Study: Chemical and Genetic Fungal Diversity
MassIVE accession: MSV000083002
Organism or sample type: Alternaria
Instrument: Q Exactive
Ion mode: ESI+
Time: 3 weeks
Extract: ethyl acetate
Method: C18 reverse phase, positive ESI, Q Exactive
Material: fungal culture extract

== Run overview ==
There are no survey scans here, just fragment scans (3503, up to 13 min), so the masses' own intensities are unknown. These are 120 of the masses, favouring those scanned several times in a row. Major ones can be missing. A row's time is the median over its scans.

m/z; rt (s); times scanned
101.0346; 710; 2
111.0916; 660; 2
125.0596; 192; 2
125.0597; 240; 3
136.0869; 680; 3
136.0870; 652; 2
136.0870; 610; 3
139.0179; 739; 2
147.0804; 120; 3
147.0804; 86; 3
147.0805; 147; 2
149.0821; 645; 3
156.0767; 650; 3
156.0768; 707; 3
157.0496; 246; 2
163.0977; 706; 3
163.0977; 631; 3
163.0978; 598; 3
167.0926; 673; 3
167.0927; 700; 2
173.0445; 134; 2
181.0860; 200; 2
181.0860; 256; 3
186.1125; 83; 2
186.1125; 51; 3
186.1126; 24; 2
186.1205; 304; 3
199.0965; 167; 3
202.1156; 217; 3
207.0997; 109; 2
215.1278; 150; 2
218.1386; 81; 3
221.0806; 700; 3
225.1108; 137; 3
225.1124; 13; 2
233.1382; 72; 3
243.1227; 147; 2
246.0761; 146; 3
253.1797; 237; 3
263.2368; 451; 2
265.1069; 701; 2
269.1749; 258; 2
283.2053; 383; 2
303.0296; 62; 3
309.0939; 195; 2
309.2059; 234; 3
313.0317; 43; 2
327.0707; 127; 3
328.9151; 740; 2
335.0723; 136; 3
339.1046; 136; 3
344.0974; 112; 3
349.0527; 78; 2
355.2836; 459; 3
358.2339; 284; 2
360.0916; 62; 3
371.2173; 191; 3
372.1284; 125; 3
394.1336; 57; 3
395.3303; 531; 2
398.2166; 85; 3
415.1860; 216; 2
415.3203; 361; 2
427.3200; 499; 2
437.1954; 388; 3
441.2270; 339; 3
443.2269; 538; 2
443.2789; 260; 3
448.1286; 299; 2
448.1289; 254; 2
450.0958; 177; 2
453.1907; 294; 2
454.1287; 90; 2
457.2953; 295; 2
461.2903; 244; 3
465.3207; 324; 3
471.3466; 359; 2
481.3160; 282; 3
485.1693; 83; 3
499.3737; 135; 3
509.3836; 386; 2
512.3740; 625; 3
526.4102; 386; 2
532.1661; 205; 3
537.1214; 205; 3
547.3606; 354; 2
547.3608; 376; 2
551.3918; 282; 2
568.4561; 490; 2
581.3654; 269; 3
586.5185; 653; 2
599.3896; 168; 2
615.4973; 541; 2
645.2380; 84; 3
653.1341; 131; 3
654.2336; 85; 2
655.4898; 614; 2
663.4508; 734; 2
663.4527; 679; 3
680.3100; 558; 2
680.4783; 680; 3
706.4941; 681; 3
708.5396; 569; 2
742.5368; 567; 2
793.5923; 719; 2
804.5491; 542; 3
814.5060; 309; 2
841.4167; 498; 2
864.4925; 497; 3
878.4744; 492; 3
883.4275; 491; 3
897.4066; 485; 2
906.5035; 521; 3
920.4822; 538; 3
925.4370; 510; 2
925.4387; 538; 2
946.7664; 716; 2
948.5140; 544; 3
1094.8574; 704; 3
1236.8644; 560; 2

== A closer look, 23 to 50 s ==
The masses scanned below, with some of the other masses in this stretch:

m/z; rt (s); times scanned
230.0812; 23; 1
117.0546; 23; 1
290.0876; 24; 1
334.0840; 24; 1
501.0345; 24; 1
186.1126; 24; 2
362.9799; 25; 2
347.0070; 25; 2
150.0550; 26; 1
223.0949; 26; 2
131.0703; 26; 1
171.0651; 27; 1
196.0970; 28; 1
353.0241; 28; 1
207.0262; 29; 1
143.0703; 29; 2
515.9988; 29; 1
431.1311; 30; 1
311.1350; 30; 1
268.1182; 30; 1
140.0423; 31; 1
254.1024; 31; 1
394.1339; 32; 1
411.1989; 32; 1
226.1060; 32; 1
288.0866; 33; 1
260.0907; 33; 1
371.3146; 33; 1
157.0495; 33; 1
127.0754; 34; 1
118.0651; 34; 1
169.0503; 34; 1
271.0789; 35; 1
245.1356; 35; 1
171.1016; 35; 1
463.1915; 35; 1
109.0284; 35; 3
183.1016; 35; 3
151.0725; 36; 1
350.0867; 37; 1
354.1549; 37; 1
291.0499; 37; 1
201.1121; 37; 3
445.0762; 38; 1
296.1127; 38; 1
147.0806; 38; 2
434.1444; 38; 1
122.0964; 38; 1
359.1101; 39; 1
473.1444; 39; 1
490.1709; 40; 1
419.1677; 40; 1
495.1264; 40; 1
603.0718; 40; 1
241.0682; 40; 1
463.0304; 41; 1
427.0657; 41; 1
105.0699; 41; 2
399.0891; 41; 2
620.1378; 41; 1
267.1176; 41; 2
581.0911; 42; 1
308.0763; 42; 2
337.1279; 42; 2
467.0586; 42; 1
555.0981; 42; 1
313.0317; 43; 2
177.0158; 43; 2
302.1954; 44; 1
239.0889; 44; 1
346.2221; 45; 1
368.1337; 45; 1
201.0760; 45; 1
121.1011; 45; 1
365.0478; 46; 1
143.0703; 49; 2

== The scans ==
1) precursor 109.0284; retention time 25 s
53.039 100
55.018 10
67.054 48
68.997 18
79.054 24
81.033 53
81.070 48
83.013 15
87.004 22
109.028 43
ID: [M+H-H2O]+ of C6H6O3; a weak lead is 5-Hydroxymethyl-2-furancarboxaldehyde, O=Cc1ccc(CO)o1 or something close to it. Estimated probability 0.53.
Possible structures (probability):
- 5-Hydroxymethyl-2-furancarboxaldehyde, O=Cc1ccc(CO)o1 as [M+H-H2O]+, p=26%
- 1,4-benzoquinone, O=C1C=CC(=O)C=C1 as [M+H]+, p=4%
- none of these, p=70%
Assigned peaks:
- 109.028 C6H5O2+ (precursor)
- 83.013 C4H3O2+ (loss of C2H2)
- 81.033 C5H5O+ (loss of CO)
- 68.997 C3HO2+ (loss of C3H4)
- 55.018 C3H3O+ (loss of C3H2O)
- 53.039 C4H5+ (loss of C2O2)

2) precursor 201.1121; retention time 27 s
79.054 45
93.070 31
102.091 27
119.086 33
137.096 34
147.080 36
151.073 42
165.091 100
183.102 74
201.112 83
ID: C10H17O4+; most likely C10H16O4 as [M+H]+. No structure assigned. Estimated probability 0.90.
Assigned peaks:
- 201.112 C10H17O4+ (precursor)
- 183.102 C10H15O3+ (loss of H2O)
- 165.091 C10H13O2+ (loss of 2 H2O)
- 147.080 C10H11O+ (loss of 3 H2O)
- 137.096 C9H13O+ (loss of CH2O2 + H2O)
- 119.086 C9H11+
- 93.070 C7H9+ (loss of C3H8O4)
- 79.054 C6H7+ (loss of C4H10O4)

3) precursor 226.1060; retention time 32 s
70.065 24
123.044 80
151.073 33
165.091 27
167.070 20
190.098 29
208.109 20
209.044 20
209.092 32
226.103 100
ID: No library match. Formula: undetermined. Low-mass fragments fit 123.044 C7H7O2+, 70.065 C4H8N+. Commonly read as 70.065 (proline immonium), though other structures fit.

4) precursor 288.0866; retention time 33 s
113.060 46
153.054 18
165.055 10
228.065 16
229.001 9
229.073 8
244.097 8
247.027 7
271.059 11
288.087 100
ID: C15H14NO5+; most likely C15H13NO5 as [M+H]+. No structure assigned. Estimated probability 0.72.
Assigned peaks:
- 288.087 C15H14NO5+ (precursor)
- 244.097 C14H14NO3+ (loss of CO2)
- 229.073 C13H11NO3+•
- 228.065 C13H10NO3+ (loss of C2H4O2)
- 165.055 C9H9O3+ (loss of C6H5NO2)
- 153.054 C8H9O3+ (loss of C7H5NO2)
- 113.060 C6H9O2+ (loss of C9H5NO3)

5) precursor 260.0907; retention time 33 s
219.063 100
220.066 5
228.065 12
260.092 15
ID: Best ion formula, uncertain: C14H14NO4+. This scan alone may not settle the call. Some main peaks are unassigned, so the spectrum may be mixed.

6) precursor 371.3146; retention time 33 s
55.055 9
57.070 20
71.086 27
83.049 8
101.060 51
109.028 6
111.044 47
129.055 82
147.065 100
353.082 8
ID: [M+H]+ of C22H42O4. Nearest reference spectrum Di(2-ethylhexyl) adipate, C(CCC(=O)OCC(CC)CCCC)CC(=O)OCC(CC)CCCC; the fit is partial, so an isomer is as likely. Class: Lipids and lipid-like molecules > Fatty Acyls.
Assigned peaks:
- 147.065 C6H11O4+
- 129.055 C6H9O3+
- 111.044 C6H7O2+
- 101.060 C5H9O2+
- 71.086 C5H11+
- 57.070 C4H9+
- 55.055 C4H7+

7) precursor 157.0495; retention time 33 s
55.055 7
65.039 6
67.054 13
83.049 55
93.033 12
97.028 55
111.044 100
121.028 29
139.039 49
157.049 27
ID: C7H9O4+; most likely C7H8O4 as [M+H]+. No structure assigned. Estimated probability 0.89.
Assigned peaks:
- 157.049 C7H9O4+ (precursor)
- 139.039 C7H7O3+ (loss of H2O)
- 121.028 C7H5O2+ (loss of 2 H2O)
- 111.044 C6H7O2+ (loss of CH2O2)
- 97.028 C5H5O2+ (loss of C2H4O2)
- 93.033 C6H5O+ (loss of CH2O2 + H2O)
- 83.049 C5H7O+ (loss of C2H2O3)
- 67.054 C5H7+ (loss of C2H2O4)
- 65.039 C5H5+ (loss of C2H4O4)
- 55.055 C4H7+ (loss of C3H2O4)

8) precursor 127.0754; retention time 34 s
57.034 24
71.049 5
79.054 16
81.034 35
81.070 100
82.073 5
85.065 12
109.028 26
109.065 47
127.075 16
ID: Composition C7H11O2+; not identified further. Estimated probability 1.00.
Assigned peaks:
- 127.075 C7H11O2+ (precursor)
- 109.065 C7H9O+ (loss of H2O)
- 85.065 C5H9O+ (loss of C2H2O)
- 81.070 C6H9+ (loss of CH2O2)
- 81.034 C5H5O+ (loss of C2H6O)
- 79.054 C6H7+ (loss of CH4O2)
- 71.049 C4H7O+ (loss of C3H4O)
- 57.034 C3H5O+ (loss of C4H6O)

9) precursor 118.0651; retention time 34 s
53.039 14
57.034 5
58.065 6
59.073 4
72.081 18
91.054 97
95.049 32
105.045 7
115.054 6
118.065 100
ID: Composition C8H8N+; not identified further. Estimated probability 1.00.
Assigned peaks:
- 118.065 C8H8N+ (precursor)
- 91.054 C7H7+ (loss of HCN)
- 53.039 C4H5+ (loss of C4H3N)

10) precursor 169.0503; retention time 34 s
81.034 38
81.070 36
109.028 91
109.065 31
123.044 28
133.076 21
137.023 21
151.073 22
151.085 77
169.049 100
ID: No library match. Formula: undetermined. Losses from the precursor: CH4O to 137.023, CH2O2 to 123.044, C2H4O2 to 109.028. Low-mass fragments fit 123.044 C7H7O2+, 109.065 C7H9O+, 109.028 C6H5O2+, 81.070 C6H9+, 81.034 C5H5O+.

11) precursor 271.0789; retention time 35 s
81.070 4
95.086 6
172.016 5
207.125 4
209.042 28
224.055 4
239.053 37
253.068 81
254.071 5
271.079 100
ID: C10H16NaO7+; most likely C10H16O7 as [M+Na]+. No structure assigned. Estimated probability 0.95.
Assigned peaks:
- 271.079 C10H16NaO7+ (precursor)
- 253.068 C10H14NaO6+ (loss of H2O)
- 239.053 C9H12NaO6+ (loss of CH4O)
- 209.042 C8H10NaO5+ (loss of C2H6O2)
- 95.086 C7H11+ (loss of C3H5NaO7)
- 81.070 C6H9+ (loss of C4H7NaO7)

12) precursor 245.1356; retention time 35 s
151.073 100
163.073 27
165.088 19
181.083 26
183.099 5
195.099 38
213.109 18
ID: Best ion formula, uncertain: C8H17N6O3+. This scan alone may not settle the call. Estimated probability 0.69.
Possible structures for C8H16N6O3 [M+H]+ (probability):
- COCNc1nc(NCO)nc(NCOC)n1, p=25%
- COCN(COC)c1nc(N)nc(NCO)n1, p=11%
- none of these, p=64%
Assigned peaks:
- 213.109 C7H13N6O2+ (loss of CH4O)
- 195.099 C7H11N6O+
- 183.099 C6H11N6O+ (loss of C2H6O2)
- 181.083 C6H9N6O+
- 165.088 C6H9N6+
- 163.073 C6H7N6+

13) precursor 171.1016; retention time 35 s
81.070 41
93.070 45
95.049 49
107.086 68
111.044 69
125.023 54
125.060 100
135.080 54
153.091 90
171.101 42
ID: The ion is best explained as C9H15O3+.
Assigned peaks:
- 171.101 C9H15O3+ (precursor)
- 153.091 C9H13O2+ (loss of H2O)
- 135.080 C9H11O+ (loss of 2 H2O)
- 125.060 C7H9O2+ (loss of C2H6O)
- 111.044 C6H7O2+ (loss of C3H8O)
- 107.086 C8H11+ (loss of CH2O2 + H2O)
- 95.049 C6H7O+ (loss of C3H8O2)
- 93.070 C7H9+ (loss of C2H6O3)
- 81.070 C6H9+ (loss of C3H6O3)

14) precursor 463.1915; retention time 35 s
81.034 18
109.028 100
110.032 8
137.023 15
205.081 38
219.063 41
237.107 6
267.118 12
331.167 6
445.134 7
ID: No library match. Formula: undetermined. Low-mass fragments fit 109.028 C6H5O2+, 81.034 C5H5O+.

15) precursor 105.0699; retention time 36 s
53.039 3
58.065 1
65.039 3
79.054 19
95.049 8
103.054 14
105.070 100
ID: Composition C8H9+; not identified further. Estimated probability 1.00.
Assigned peaks:
- 105.070 C8H9+ (precursor)
- 79.054 C6H7+ (loss of C2H2)
- 65.039 C5H5+ (loss of C3H4)
- 53.039 C4H5+ (loss of C4H4)

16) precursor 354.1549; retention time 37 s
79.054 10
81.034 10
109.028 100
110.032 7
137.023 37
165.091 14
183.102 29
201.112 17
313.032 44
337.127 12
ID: C17H24NO7+; most likely C17H20O7 as [M+NH4]+. No structure assigned. Estimated probability 0.98.
Assigned peaks:
- 337.127 C17H21O7+ (loss of NH3)
- 201.112 C10H17O4+ (loss of C7H7NO3)
- 183.102 C10H15O3+ (loss of C7H9NO4)
- 165.091 C10H13O2+ (loss of C7H11NO5)
- 137.023 C7H5O3+
- 109.028 C6H5O2+
- 81.034 C5H5O+
- 79.054 C6H7+

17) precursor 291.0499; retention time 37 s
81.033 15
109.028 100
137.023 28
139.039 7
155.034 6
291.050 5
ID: Composition C14H11O7+; not identified further. Estimated probability 0.93.
Assigned peaks:
- 291.050 C14H11O7+ (precursor)
- 155.034 C7H7O4+ (loss of C7H4O3)
- 139.039 C7H7O3+ (loss of C7H4O4)
- 137.023 C7H5O3+ (loss of C7H6O4)
- 109.028 C6H5O2+ (loss of C8H6O5)
- 81.033 C5H5O+

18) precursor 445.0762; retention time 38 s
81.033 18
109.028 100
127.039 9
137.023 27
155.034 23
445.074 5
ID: The ion is best explained as C21H17O11+.
Assigned peaks:
- 445.074 C21H17O11+ (precursor)
- 155.034 C7H7O4+
- 137.023 C7H5O3+
- 127.039 C6H7O3+
- 109.028 C6H5O2+
- 81.033 C5H5O+

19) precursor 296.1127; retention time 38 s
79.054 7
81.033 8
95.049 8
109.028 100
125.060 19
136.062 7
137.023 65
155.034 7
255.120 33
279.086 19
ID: C14H18NO6+; most likely C14H14O6 as [M+NH4]+. No structure assigned. Estimated probability 0.99.
Assigned peaks:
- 279.086 C14H15O6+ (loss of NH3)
- 155.034 C7H7O4+ (loss of C7H11NO2)
- 137.023 C7H5O3+ (loss of C7H13NO3)
- 125.060 C7H9O2+ (loss of C7H9NO4)
- 109.028 C6H5O2+ (loss of C8H13NO4)
- 95.049 C6H7O+
- 81.033 C5H5O+
- 79.054 C6H7+

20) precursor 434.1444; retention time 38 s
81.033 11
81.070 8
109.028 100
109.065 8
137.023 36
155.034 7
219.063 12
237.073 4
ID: C21H24NO9+; most likely C21H20O9 as [M+NH4]+. No structure assigned. Estimated probability 0.91.
Assigned peaks:
- 155.034 C7H7O4+
- 137.023 C7H5O3+
- 109.065 C7H9O+
- 109.028 C6H5O2+
- 81.070 C6H9+
- 81.033 C5H5O+

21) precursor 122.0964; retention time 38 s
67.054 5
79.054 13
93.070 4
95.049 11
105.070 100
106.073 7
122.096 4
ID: Composition C8H12N+; not identified further. Estimated probability 1.00.
Assigned peaks:
- 122.096 C8H12N+ (precursor)
- 105.070 C8H9+ (loss of NH3)
- 93.070 C7H9+ (loss of CH3N)
- 79.054 C6H7+ (loss of C2H5N)
- 67.054 C5H7+ (loss of C3H5N)

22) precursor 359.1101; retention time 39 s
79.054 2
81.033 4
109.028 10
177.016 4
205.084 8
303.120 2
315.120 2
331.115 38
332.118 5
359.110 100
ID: Appears at about the same time as scan 16, and together they fit one molecule, C17H20O7, as [M+NH4]+ there and [M+Na]+ here. That would make the ion C17H20NaO7+.
Assigned peaks:
- 359.110 C17H20NaO7+ (precursor)
- 331.115 C16H20NaO6+ (loss of CO)
- 315.120 C16H20NaO5+ (loss of CO2)
- 303.120 C15H20NaO5+ (loss of C2O2)
- 205.084 C10H14NaO3+ (loss of C7H6O4)
- 177.016 C7H6NaO4+ (loss of C10H14O3)
- 109.028 C6H5O2+
- 81.033 C5H5O+
- 79.054 C6H7+

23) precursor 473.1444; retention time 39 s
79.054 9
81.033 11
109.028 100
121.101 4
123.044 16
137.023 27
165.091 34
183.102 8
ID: Best ion formula, uncertain: C24H25O10+. Estimated probability 0.63.
Assigned peaks:
- 183.102 C10H15O3+
- 165.091 C10H13O2+
- 137.023 C7H5O3+
- 123.044 C7H7O2+
- 109.028 C6H5O2+
- 81.033 C5H5O+
- 79.054 C6H7+

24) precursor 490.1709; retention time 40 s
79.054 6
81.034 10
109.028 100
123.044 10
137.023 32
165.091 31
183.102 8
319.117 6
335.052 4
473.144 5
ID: C24H28NO10+; most likely C24H24O10 as [M+NH4]+. No structure assigned. Estimated probability 0.84.
Assigned peaks:
- 473.144 C24H25O10+ (loss of NH3)
- 319.117 C17H19O6+ (loss of C7H9NO4)
- 183.102 C10H15O3+
- 165.091 C10H13O2+
- 137.023 C7H5O3+
- 123.044 C7H7O2+
- 109.028 C6H5O2+
- 81.034 C5H5O+
- 79.054 C6H7+

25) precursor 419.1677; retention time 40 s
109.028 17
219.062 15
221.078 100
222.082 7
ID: Best ion formula, uncertain: C20H28NaO8+. Estimated probability 0.78.
Assigned peaks:
- 221.078 C10H14NaO4+ (loss of C10H14O4)
- 219.062 C10H12NaO4+
- 109.028 C6H5O2+

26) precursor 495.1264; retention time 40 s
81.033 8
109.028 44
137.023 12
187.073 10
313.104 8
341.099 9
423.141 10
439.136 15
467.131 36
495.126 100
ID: Elutes with scan 24, and together they fit one molecule, C24H24O10, as [M+NH4]+ there and [M+Na]+ here. The ion is then C24H24NaO10+.
Assigned peaks:
- 495.126 C24H24NaO10+ (precursor)
- 467.131 C23H24NaO9+ (loss of CO)
- 439.136 C22H24NaO8+ (loss of C2O2)
- 423.141 C22H24NaO7+ (loss of C2O3)
- 341.099 C17H18NaO6+ (loss of C7H6O4)
- 313.104 C16H18NaO5+ (loss of C8H6O5)
- 187.073 C10H12NaO2+
- 137.023 C7H5O3+
- 109.028 C6H5O2+
- 81.033 C5H5O+

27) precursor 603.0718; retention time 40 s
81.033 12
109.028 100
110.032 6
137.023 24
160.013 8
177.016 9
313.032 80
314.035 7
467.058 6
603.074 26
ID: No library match. Formula: undetermined. Low-mass fragments fit 109.028 C6H5O2+, 81.033 C5H5O+.

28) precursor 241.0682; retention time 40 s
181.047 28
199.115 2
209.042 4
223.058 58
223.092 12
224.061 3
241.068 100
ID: C9H14NaO6+; most likely C9H14O6 as [M+Na]+. No structure assigned. Estimated probability 0.98.
Assigned peaks:
- 241.068 C9H14NaO6+ (precursor)
- 223.058 C9H12NaO5+ (loss of H2O)
- 209.042 C8H10NaO5+ (loss of CH4O)
- 181.047 C7H10NaO4+ (loss of C2H4O2)

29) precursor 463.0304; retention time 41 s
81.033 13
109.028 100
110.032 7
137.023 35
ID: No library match. Formula: undetermined. Low-mass fragments fit 109.028 C6H5O2+, 81.033 C5H5O+.

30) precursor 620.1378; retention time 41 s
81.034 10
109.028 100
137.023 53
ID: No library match. Formula: undetermined. Low-mass fragments fit 109.028 C6H5O2+, 81.034 C5H5O+.

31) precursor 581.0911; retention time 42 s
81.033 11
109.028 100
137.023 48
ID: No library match. Formula: undetermined. Low-mass fragments fit 109.028 C6H5O2+, 81.033 C5H5O+.

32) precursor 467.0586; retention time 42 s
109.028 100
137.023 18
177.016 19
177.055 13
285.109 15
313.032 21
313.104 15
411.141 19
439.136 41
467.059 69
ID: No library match. Formula: undetermined. Low-mass fragments fit 109.028 C6H5O2+.

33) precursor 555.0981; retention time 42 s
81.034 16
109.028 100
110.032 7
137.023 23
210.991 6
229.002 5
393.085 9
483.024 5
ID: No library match. Formula: undetermined. Low-mass fragments fit 109.028 C6H5O2+, 81.034 C5H5O+.

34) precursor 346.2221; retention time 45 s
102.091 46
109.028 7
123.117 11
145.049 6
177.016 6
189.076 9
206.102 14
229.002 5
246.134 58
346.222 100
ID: C17H32NO6+; most likely C17H31NO6 as [M+H]+. No structure assigned. Estimated probability 0.96.
Possible structures for C17H31NO6 [M+H]+ (probability):
- CC1(C)CC(O)CC(C)(C)N1CCOC(=O)CCC(=O)OCCO (in silico), p=16%
- COC(=O)CC(OCCN1C(C)(C)CC(O)CC1(C)C)C(=O)OC, p=3%
- none of these, p=81%
Assigned peaks:
- 346.222 C17H32NO6+ (precursor)
- 246.134 C11H20NO5+ (loss of C6H12O)
- 206.102 C8H16NO5+ (loss of C9H16O)
- 189.076 C8H13O5+ (loss of C9H19NO)
- 145.049 C6H9O4+
- 123.117 C9H15+
- 109.028 C6H5O2+
- 102.091 C5H12NO+

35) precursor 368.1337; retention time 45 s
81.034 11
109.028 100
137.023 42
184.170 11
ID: Best ion formula, uncertain: C17H22NO8+. Estimated probability 0.81.
Assigned peaks:
- 137.023 C7H5O3+
- 109.028 C6H5O2+
- 81.034 C5H5O+

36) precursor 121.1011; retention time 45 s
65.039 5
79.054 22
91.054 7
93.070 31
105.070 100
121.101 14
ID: Composition C9H13+; not identified further. Estimated probability 1.00. Class: Benzene and substituted derivatives.
Assigned peaks:
- 105.070 C8H9+ (loss of CH4)
- 93.070 C7H9+ (loss of C2H4)
- 91.054 C7H7+ (loss of C2H6)
- 79.054 C6H7+ (loss of C3H6)
- 65.039 C5H5+ (loss of C4H8)

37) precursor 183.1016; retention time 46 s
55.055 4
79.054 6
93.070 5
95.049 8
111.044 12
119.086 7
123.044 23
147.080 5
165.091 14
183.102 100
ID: Composition C10H15O3+; not identified further. Estimated probability 1.00.
Assigned peaks:
- 183.102 C10H15O3+ (precursor)
- 165.091 C10H13O2+ (loss of H2O)
- 147.080 C10H11O+ (loss of 2 H2O)
- 123.044 C7H7O2+ (loss of C3H8O)
- 119.086 C9H11+ (loss of CH2O2 + H2O)
- 111.044 C6H7O2+ (loss of C4H8O)
- 95.049 C6H7O+ (loss of C4H8O2)
- 93.070 C7H9+ (loss of C3H6O3)
- 79.054 C6H7+ (loss of C4H8O3)
- 55.055 C4H7+ (loss of C6H8O3)

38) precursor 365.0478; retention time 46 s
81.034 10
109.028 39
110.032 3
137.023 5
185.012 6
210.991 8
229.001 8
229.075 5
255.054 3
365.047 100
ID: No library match. Formula: undetermined. Low-mass fragments fit 109.028 C6H5O2+, 81.034 C5H5O+.

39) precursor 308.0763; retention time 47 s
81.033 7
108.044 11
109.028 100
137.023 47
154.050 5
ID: Composition C14H14NO7+; not identified further. Estimated probability 0.99.
Assigned peaks:
- 154.050 C7H8NO3+ (loss of C7H6O4)
- 137.023 C7H5O3+ (loss of C7H9NO4)
- 109.028 C6H5O2+ (loss of C8H9NO5)
- 108.044 C6H6NO+
- 81.033 C5H5O+

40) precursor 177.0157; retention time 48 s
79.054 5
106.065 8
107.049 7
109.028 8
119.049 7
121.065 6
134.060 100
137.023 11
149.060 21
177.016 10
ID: Best ion formula, uncertain: C7H6NaO4+. Some main peaks are unassigned, so the spectrum may be mixed.

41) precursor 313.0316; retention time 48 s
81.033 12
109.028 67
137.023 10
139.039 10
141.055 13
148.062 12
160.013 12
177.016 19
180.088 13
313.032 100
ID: C14H10NaO7+; most likely C14H10O7 as [M+Na]+. No structure assigned. This scan alone may not settle the call. Estimated probability 0.73.
Assigned peaks:
- 313.032 C14H10NaO7+ (precursor)
- 177.016 C7H6NaO4+ (loss of C7H4O3)
- 160.013 C7H5NaO3+•
- 139.039 C7H7O3+ (loss of C7H3NaO4)
- 137.023 C7H5O3+ (loss of C7H5NaO4)
- 109.028 C6H5O2+
- 81.033 C5H5O+

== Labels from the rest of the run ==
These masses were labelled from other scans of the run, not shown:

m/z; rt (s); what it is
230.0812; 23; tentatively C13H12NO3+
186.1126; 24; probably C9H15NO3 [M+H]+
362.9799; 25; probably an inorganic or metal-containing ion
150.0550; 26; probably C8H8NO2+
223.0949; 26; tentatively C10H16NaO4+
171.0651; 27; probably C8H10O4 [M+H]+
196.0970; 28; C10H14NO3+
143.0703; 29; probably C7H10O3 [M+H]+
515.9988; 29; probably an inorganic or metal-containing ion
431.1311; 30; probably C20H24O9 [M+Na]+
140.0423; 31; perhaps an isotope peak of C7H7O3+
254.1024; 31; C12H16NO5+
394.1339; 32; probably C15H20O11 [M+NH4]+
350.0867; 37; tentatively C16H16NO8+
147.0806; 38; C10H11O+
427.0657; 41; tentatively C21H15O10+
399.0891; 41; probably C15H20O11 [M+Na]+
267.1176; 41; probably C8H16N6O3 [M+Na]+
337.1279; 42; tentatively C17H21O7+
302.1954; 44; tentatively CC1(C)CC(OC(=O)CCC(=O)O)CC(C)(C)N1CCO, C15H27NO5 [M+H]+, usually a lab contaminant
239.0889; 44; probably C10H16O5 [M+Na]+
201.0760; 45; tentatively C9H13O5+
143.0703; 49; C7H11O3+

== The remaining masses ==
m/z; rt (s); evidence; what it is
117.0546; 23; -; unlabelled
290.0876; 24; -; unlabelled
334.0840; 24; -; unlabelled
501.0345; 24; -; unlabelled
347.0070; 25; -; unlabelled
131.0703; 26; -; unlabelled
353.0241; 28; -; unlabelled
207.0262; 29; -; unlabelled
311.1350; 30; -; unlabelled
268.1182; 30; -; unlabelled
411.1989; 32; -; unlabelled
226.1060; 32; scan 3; unlabelled
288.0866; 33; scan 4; probably C15H13NO5 [M+H]+
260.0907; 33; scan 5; tentatively C14H14NO4+ (the spectrum may be mixed)
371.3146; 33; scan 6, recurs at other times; tentatively Di(2-ethylhexyl) adipate or an isomer, C22H42O4 [M+H]+, usually a lab contaminant (perhaps background, or a peak's tail)
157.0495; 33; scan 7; probably C7H8O4 [M+H]+
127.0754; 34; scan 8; C7H11O2+
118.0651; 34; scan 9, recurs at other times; C8H8N+ (perhaps background, or a peak's tail)
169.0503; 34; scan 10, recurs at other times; unlabelled (perhaps background, or a peak's tail)
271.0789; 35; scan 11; probably C10H16O7 [M+Na]+
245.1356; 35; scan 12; tentatively C8H17N6O3+
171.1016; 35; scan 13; C9H15O3+
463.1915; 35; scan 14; unlabelled
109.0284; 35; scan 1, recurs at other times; tentatively 5-Hydroxymethyl-2-furancarboxaldehyde or an isomer, C6H6O3 [M+H-H2O]+ (perhaps background, or a peak's tail)
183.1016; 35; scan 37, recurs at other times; C10H15O3+ (perhaps background, or a peak's tail)
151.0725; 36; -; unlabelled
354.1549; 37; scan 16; probably C17H20O7 [M+NH4]+
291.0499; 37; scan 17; C14H11O7+
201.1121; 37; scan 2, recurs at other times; probably C10H16O4 [M+H]+ (perhaps background, or a peak's tail)
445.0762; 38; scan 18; C21H17O11+
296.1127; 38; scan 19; probably C14H14O6 [M+NH4]+
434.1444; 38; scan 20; probably C21H20O9 [M+NH4]+
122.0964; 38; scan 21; C8H12N+
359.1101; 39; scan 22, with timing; probably [M+Na]+ of the molecule that gives 354.1549 (C17H20O7)
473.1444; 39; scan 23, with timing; probably [M+H]+ of the molecule that gives 490.1709 (C24H24O10)
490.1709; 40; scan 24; probably C24H24O10 [M+NH4]+
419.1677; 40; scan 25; tentatively C20H28NaO8+
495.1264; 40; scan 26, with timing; probably [M+Na]+ of the molecule that gives 490.1709 (C24H24O10)
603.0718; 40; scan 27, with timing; probably [2M+Na]+ of the molecule that gives 313.0317 (C14H10O7)
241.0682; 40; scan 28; probably C9H14O6 [M+Na]+
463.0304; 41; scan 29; unlabelled
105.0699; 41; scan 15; C8H9+
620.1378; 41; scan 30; unlabelled
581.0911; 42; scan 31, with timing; probably [2M+H]+ of the molecule that gives 313.0317 (C14H10O7)
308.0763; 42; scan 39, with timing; probably [M+NH4]+ of the molecule that gives 313.0317 (C14H10O7)
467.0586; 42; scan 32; unlabelled
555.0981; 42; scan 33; unlabelled
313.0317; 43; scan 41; probably C14H10O7 [M+Na]+
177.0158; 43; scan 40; tentatively C7H6NaO4+ (the spectrum may be mixed)
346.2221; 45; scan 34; probably C17H31NO6 [M+H]+
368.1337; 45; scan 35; tentatively C17H22NO8+
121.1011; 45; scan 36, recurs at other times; C9H13+ (perhaps background, or a peak's tail)
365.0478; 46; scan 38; unlabelled

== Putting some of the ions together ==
- At 37 s, 2 masses probably come from one molecule, C17H20O7: 354.1549 [M+NH4]+ and 359.1101 [M+Na]+.
- At 40 s, 3 masses probably come from one molecule, C24H24O10: 490.1709 [M+NH4]+, 473.1444 [M+H]+ and 495.1264 [M+Na]+.
- At 43 s, 4 masses probably come from one molecule, C14H10O7: 313.0317 [M+Na]+, 308.0763 [M+NH4]+, 581.0911 [2M+H]+ and 603.0718 [2M+Na]+.